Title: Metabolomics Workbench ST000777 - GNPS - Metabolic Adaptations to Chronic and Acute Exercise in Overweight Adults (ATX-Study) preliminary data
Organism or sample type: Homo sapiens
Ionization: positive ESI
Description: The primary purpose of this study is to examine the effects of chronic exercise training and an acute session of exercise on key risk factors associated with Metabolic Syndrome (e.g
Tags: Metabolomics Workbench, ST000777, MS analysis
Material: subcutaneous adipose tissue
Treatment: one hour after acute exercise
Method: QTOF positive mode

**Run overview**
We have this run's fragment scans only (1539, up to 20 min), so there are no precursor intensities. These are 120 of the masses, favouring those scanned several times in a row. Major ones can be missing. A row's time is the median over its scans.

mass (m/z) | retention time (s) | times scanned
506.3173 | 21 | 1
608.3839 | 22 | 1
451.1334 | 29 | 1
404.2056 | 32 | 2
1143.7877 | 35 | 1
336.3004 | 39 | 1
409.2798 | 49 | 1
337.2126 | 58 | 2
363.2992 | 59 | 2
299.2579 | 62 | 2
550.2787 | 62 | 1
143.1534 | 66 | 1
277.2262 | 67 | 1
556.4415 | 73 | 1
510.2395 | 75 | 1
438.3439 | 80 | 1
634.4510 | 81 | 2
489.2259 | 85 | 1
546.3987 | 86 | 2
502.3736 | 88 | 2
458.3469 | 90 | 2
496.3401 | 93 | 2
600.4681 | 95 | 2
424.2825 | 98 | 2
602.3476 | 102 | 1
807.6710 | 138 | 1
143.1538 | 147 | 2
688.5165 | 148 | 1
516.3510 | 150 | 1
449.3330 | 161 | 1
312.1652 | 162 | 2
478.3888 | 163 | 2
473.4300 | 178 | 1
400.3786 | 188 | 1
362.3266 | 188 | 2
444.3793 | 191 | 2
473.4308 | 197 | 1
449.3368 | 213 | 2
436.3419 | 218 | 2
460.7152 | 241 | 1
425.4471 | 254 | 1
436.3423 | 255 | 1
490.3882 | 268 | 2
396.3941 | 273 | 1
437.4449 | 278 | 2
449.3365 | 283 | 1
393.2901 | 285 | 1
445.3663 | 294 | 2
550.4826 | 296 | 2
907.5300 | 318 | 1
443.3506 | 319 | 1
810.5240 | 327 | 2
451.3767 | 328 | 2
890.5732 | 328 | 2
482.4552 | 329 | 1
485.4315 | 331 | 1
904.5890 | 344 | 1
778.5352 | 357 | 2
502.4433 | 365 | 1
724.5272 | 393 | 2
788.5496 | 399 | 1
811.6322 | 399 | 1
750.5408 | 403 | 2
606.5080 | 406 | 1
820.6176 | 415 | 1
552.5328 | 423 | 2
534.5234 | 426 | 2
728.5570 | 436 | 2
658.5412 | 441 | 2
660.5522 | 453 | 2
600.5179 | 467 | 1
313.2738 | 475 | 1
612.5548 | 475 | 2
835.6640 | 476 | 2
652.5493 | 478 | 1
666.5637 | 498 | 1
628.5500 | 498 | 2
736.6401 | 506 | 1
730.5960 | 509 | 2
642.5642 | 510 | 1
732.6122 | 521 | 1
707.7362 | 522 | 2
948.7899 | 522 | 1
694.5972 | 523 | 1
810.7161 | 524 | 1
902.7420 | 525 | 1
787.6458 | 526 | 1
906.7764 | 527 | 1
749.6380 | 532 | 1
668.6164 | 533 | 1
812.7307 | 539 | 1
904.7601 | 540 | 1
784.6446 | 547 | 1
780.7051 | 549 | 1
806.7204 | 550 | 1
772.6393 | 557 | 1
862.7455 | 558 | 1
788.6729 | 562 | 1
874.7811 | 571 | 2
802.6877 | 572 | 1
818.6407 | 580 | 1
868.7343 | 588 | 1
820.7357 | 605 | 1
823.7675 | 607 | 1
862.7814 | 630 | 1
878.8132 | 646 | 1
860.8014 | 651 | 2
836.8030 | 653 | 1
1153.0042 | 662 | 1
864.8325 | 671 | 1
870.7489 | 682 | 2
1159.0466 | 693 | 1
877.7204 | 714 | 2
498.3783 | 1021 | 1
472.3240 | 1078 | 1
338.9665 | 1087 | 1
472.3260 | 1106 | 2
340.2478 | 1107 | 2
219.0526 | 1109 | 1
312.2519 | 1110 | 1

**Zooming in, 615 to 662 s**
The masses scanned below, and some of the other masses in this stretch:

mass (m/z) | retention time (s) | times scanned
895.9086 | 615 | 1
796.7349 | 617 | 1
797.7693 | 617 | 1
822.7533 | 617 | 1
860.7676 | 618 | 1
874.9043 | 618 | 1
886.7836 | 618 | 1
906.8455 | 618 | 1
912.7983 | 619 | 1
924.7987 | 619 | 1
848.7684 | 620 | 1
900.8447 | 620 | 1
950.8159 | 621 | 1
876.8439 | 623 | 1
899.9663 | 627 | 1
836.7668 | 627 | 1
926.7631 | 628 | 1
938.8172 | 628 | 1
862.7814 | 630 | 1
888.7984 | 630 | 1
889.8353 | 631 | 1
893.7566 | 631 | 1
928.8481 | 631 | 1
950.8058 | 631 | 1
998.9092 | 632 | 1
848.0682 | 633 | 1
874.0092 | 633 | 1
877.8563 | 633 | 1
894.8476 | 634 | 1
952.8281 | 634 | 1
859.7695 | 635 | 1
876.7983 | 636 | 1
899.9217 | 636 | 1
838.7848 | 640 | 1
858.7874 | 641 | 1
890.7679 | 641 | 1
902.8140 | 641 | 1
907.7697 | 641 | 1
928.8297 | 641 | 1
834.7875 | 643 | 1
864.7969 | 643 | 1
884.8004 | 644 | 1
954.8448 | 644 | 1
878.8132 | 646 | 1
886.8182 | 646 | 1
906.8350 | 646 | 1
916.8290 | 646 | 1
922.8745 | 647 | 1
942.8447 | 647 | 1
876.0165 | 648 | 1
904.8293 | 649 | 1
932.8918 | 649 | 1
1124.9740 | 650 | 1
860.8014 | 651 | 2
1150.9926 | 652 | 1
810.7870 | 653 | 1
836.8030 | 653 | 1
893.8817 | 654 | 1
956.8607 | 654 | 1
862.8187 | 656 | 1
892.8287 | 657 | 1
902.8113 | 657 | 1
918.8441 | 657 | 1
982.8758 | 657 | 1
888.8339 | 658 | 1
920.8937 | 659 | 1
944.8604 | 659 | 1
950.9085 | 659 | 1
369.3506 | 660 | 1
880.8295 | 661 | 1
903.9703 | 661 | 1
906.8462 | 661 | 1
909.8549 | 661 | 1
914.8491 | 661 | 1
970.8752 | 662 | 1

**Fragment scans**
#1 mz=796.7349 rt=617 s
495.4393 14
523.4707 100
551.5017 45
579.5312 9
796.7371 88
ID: Peaks explained: 551.5017 C35H67O4+, 523.4707 C33H63O4+, 495.4393 C31H59O4+. Ion C49H98NO6+, likely [M+NH4]+ of C49H94O6; structure open. Likely class: Glycerolipids.

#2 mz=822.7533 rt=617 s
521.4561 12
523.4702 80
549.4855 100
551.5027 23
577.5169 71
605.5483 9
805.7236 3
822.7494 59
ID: Fragments: 549.4855 C35H65O4+, 523.4702 C33H63O4+. Lipid: TG 48:1 (C51H96O6, [M+NH4]+). Only the total of carbons and double bonds is known.

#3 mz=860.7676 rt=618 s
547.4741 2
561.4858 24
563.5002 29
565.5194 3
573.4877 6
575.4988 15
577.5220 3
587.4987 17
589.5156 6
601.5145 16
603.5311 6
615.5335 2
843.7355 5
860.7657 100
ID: Fragments: 573.4877 C37H65O4+, 561.4858 C36H65O4+. [M+NH4]+ of TG 51:3, C54H98O6 (rule-based lipid annotation).

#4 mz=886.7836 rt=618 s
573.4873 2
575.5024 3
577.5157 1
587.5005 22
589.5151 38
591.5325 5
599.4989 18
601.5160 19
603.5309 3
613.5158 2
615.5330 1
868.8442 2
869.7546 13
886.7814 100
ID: Fragment formulas: 591.5325 C38H71O4+, 575.5024 C37H67O4+, 573.4873 C37H65O4+. Level 3: TG 53:4 | C56H100O6 | [M+NH4]+.

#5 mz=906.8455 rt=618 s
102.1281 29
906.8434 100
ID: Best ion formula, uncertain: C57H112NO6+. Likely class: Glycerolipids.

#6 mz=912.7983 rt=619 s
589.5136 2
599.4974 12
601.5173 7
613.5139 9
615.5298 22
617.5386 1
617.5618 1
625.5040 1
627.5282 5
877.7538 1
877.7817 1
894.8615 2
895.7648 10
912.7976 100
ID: Best ion formula, uncertain: C56H107NNaO6+. This ion alone may not settle the call.

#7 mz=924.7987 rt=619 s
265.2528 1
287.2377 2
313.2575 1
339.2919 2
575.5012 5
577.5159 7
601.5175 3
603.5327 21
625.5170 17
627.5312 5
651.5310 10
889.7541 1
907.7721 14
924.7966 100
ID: Assigned product ions: 907.7721 C59H103O6+, 625.5170 C41H69O4+, 603.5327 C39H71O4+, 575.5012 C37H67O4+. Level 3: TG 56:6 | C59H102O6 | [M+NH4]+.

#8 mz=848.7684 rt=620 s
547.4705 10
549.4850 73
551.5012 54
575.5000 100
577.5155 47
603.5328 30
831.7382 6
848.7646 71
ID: Assigned ions: 603.5328 C39H71O4+, 551.5012 C35H67O4+, 547.4705 C35H63O4+. Lipid: TG 50:2 (C53H98O6, [M+NH4]+).

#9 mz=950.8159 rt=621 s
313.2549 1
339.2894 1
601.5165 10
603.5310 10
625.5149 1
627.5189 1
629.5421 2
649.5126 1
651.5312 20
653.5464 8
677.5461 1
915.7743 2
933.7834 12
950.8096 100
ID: Assigned ions: 601.5165 C39H69O4+, 339.2894 C21H39O3+. Level 3: TG 58:7 | C61H104O6 | [M+NH4]+.

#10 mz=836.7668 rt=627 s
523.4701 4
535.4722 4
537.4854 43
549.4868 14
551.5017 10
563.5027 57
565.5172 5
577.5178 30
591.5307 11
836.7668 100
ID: Fragments: 577.5178 C37H69O4+, 563.5027 C36H67O4+, 549.4868 C35H65O4+, 537.4854 C34H65O4+. [M+NH4]+ of TG 49:1, C52H98O6 (rule-based lipid annotation).

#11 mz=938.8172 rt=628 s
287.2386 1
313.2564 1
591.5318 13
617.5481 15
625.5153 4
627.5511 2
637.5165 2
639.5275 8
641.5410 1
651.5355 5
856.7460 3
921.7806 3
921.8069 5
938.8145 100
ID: Best ion formula, uncertain: C60H108NO6+. A better scan would help confirm this.

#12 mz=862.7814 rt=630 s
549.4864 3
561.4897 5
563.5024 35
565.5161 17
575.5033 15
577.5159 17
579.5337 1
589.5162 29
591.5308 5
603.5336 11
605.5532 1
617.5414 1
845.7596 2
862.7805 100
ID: Fragments: 589.5162 C38H69O4+, 575.5033 C37H67O4+, 563.5024 C36H67O4+. Level 3: TG 51:2 | C54H100O6 | [M+NH4]+.

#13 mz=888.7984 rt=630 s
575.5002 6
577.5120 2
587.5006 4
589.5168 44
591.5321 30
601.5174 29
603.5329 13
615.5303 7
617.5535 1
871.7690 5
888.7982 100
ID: triacylglycerol; TG 53:3; C56H102O6; [M+NH4]+.

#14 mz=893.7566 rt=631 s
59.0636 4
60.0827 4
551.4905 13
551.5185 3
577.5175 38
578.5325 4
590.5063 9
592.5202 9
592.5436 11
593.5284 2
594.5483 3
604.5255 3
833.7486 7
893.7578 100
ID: Comes out with scan 13, and the two masses fit one molecule, C56H102O6, as [M+NH4]+ there and [M+Na]+ here. The ion is then C56H102NaO6+.

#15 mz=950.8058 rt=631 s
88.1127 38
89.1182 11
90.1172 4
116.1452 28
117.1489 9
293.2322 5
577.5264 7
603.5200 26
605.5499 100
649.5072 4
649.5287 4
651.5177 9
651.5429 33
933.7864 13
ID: Losses from the precursor: NH3 to 933.7864. Small ions: 88.1127 C5H14N+.

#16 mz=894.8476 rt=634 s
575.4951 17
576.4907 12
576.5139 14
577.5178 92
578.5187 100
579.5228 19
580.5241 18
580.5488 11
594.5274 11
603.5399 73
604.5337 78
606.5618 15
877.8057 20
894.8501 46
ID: Ion formula C56H112NO6+; adduct and structure open. A better scan would help confirm this. Some main peaks are unassigned, so the spectrum may be mixed.

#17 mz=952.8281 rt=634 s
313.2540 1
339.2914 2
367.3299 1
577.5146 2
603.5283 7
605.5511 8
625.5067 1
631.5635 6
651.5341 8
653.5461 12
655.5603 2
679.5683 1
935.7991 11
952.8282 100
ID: Assigned product ions: 679.5683 C45H75O4+, 651.5341 C43H71O4+, 631.5635 C41H75O4+, 605.5511 C39H73O4+, 313.2540 C22H33O+. Level 3: TG 58:6 | C61H106O6 | [M+NH4]+.

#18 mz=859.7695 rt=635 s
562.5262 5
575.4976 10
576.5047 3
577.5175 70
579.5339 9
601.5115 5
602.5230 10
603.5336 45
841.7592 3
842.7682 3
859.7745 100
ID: Best ion formula, uncertain: C55H103O6+. This ion alone may not settle the call.

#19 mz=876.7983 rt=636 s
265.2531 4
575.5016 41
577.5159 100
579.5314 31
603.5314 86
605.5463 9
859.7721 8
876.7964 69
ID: Fragment formulas: 859.7721 C55H103O6+, 575.5016 C37H67O4+, 265.2531 C18H33O+. triacylglycerol; TG 52:2; C55H102O6; [M+NH4]+.

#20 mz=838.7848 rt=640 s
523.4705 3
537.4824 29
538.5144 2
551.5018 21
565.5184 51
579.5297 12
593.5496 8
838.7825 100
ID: Assigned ions: 593.5496 C38H73O4+, 565.5184 C36H69O4+, 551.5018 C35H67O4+, 523.4705 C33H63O4+. [M+NH4]+ of TG 49:0, C52H100O6 (rule-based lipid annotation). Sum composition; the individual chains are not resolved.

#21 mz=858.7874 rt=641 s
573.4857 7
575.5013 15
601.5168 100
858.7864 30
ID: Peaks explained: 601.5168 C39H69O4+, 575.5013 C37H67O4+, 573.4857 C37H65O4+. Best ion formula, uncertain: C55H104NO5+.

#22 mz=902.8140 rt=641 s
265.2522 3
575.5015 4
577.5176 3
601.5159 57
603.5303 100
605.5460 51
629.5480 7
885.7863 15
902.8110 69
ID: Assigned ions: 629.5480 C41H73O4+, 575.5015 C37H67O4+. Level 3: TG 54:3 | C57H104O6 | [M+NH4]+. Only the total of carbons and double bonds is known.

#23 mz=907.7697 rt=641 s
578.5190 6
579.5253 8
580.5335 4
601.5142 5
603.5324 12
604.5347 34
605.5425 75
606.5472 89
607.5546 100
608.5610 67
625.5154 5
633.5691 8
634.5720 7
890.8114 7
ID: Elutes with scan 22, and together they fit one molecule, C57H104O6, as [M+NH4]+ there and [M+Na]+ here. The ion is then C57H104NaO6+.

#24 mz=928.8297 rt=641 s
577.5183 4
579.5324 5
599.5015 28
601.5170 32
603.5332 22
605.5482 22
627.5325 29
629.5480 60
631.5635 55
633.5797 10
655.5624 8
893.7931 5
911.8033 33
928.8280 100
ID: Fragment formulas: 631.5635 C41H75O4+, 629.5480 C41H73O4+. Lipid: TG 56:4 (C59H106O6, [M+NH4]+).

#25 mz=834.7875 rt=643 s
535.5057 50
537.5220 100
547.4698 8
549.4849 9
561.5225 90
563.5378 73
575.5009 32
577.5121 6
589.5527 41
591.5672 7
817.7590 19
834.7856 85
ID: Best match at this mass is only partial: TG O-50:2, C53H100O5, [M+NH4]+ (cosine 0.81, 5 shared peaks).

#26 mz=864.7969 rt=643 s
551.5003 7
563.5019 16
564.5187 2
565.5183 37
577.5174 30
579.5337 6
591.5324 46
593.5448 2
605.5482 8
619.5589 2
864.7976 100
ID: triacylglycerol; TG 51:1; C54H102O6; [M+NH4]+.

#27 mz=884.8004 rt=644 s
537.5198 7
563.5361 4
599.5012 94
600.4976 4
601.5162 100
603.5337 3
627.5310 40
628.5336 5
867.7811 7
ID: Assigned ions: 601.5162 C39H69O4+, 599.5012 C39H67O4+. Ion C57H106NO5+, likely [M+NH4]+ of C57H102O5; structure open. Likely class: Glycerolipids.

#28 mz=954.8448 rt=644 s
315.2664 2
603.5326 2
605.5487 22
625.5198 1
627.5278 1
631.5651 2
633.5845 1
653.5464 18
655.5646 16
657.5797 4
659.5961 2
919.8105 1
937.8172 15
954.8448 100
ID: Assigned product ions: 659.5961 C43H79O4+, 657.5797 C43H77O4+, 655.5646 C43H75O4+, 631.5651 C41H75O4+, 605.5487 C39H73O4+, 603.5326 C39H71O4+. Level 3: TG 58:5 | C61H108O6 | [M+NH4]+.

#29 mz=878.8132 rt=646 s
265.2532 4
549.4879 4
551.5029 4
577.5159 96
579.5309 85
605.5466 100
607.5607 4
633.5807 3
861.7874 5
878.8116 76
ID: [M+NH4]+ of TG 52:1, C55H104O6 (rule-based lipid annotation).

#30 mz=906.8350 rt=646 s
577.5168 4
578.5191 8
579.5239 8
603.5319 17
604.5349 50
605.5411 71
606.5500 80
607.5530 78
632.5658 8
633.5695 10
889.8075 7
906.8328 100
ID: Best ion formula, uncertain: C57H110NO6+. Likely class: Glycerolipids. What was isolated is the M+2 isotope of that ion.

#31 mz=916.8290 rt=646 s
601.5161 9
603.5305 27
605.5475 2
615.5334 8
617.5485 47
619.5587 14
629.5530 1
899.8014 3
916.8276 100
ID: Peaks explained: 617.5485 C40H73O4+, 615.5334 C40H71O4+, 605.5475 C39H73O4+. [M+NH4]+ of TG 55:3, C58H106O6 (rule-based lipid annotation).

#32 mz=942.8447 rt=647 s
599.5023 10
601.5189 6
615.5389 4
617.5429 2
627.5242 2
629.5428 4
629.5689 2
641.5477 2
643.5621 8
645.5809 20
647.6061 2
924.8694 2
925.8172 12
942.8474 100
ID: Fragments: 645.5809 C42H77O4+, 641.5477 C42H73O4+, 601.5189 C39H69O4+, 599.5023 C39H67O4+. Level 3: TG 57:4 | C60H108O6 | [M+NH4]+.

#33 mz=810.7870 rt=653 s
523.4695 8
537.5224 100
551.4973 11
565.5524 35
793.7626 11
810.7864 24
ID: Assigned ions: 793.7626 C51H101O5+, 537.5224 C35H69O3+. Best ion formula, uncertain: C51H104NO5+.

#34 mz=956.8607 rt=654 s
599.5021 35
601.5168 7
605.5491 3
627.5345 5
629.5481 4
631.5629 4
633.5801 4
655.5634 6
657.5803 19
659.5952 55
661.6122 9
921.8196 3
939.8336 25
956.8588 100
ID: Fragment formulas: 939.8336 C61H111O6+, 659.5952 C43H79O4+, 599.5021 C39H67O4+. Level 3: TG 58:4 | C61H110O6 | [M+NH4]+.

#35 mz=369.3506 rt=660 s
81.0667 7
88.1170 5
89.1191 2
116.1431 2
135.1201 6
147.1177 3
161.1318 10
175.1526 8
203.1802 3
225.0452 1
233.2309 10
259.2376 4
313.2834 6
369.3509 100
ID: Fragments: 203.1802 C15H23+, 161.1318 C12H17+, 147.1177 C11H15+. Best ion formula, uncertain: C27H45+.

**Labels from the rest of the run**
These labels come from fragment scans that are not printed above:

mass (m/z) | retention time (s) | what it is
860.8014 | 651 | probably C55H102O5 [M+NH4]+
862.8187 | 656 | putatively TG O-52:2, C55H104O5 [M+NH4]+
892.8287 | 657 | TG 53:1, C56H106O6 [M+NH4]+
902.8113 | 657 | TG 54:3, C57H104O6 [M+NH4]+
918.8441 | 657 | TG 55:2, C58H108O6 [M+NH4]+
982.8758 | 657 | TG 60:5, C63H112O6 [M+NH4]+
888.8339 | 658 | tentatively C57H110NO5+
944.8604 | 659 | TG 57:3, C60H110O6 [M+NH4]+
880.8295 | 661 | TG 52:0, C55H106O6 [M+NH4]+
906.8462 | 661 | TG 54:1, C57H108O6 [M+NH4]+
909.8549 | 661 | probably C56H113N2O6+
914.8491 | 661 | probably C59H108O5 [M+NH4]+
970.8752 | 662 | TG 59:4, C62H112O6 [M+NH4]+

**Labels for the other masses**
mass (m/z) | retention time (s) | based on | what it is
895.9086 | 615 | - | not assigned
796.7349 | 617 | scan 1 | probably C49H94O6 [M+NH4]+
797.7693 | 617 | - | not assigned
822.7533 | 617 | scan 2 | TG 48:1, C51H96O6 [M+NH4]+
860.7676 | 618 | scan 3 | TG 51:3, C54H98O6 [M+NH4]+
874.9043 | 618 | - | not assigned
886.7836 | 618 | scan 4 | TG 53:4, C56H100O6 [M+NH4]+
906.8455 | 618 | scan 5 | tentatively C57H112NO6+
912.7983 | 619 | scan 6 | tentatively C56H107NNaO6+
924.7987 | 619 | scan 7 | TG 56:6, C59H102O6 [M+NH4]+
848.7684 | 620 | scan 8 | TG 50:2, C53H98O6 [M+NH4]+
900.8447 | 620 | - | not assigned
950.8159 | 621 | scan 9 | TG 58:7, C61H104O6 [M+NH4]+
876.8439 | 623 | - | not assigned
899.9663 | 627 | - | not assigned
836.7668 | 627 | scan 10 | TG 49:1, C52H98O6 [M+NH4]+
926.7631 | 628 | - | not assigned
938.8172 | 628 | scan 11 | tentatively C60H108NO6+
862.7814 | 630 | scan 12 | TG 51:2, C54H100O6 [M+NH4]+
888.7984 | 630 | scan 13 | TG 53:3, C56H102O6 [M+NH4]+
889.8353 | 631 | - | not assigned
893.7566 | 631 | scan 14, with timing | probably [M+Na]+ of the molecule that gives 888.7984 (TG 53:3)
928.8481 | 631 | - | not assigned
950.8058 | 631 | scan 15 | not assigned
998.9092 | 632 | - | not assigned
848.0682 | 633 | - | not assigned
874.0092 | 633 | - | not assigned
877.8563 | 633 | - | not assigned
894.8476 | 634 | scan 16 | probably C56H112NO6+ (the spectrum may be mixed)
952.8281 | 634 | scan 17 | TG 58:6, C61H106O6 [M+NH4]+
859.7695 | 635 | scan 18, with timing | probably [M+H]+ of the molecule that gives 876.7983 (TG 52:2)
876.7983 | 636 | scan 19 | TG 52:2, C55H102O6 [M+NH4]+
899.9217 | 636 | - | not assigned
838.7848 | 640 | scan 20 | TG 49:0, C52H100O6 [M+NH4]+
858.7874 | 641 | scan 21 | tentatively C55H104NO5+
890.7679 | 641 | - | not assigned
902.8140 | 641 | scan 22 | TG 54:3, C57H104O6 [M+NH4]+
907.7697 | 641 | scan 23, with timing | probably [M+Na]+ of the molecule that gives 902.8140 (TG 54:3)
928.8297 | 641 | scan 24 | TG 56:4, C59H106O6 [M+NH4]+
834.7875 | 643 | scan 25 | not assigned
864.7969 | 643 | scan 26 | TG 51:1, C54H102O6 [M+NH4]+
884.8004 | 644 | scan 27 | probably C57H102O5 [M+NH4]+
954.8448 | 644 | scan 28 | TG 58:5, C61H108O6 [M+NH4]+
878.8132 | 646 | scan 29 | TG 52:1, C55H104O6 [M+NH4]+
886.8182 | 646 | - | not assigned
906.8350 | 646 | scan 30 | perhaps an isotope peak of C57H110NO6+
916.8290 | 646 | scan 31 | TG 55:3, C58H106O6 [M+NH4]+
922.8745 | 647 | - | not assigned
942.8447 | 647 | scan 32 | TG 57:4, C60H108O6 [M+NH4]+
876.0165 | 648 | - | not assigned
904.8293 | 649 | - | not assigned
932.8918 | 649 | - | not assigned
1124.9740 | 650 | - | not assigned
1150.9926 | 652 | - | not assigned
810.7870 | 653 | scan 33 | tentatively C51H104NO5+
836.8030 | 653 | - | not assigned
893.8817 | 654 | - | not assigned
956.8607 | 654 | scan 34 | TG 58:4, C61H110O6 [M+NH4]+
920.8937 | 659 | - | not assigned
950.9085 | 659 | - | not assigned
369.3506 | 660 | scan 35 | tentatively C27H45+
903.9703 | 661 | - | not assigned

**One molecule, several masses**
- At 630 s, 2 masses probably come from one molecule, TG 53:3 (C56H102O6): 888.7984 [M+NH4]+ and 893.7566 [M+Na]+.
- At 636 s, 2 masses probably come from one molecule, TG 52:2 (C55H102O6): 876.7983 [M+NH4]+ and 859.7695 [M+H]+.
- At 641 s, 2 masses probably come from one molecule, TG 54:3 (C57H104O6): 902.8140 [M+NH4]+ and 907.7697 [M+Na]+.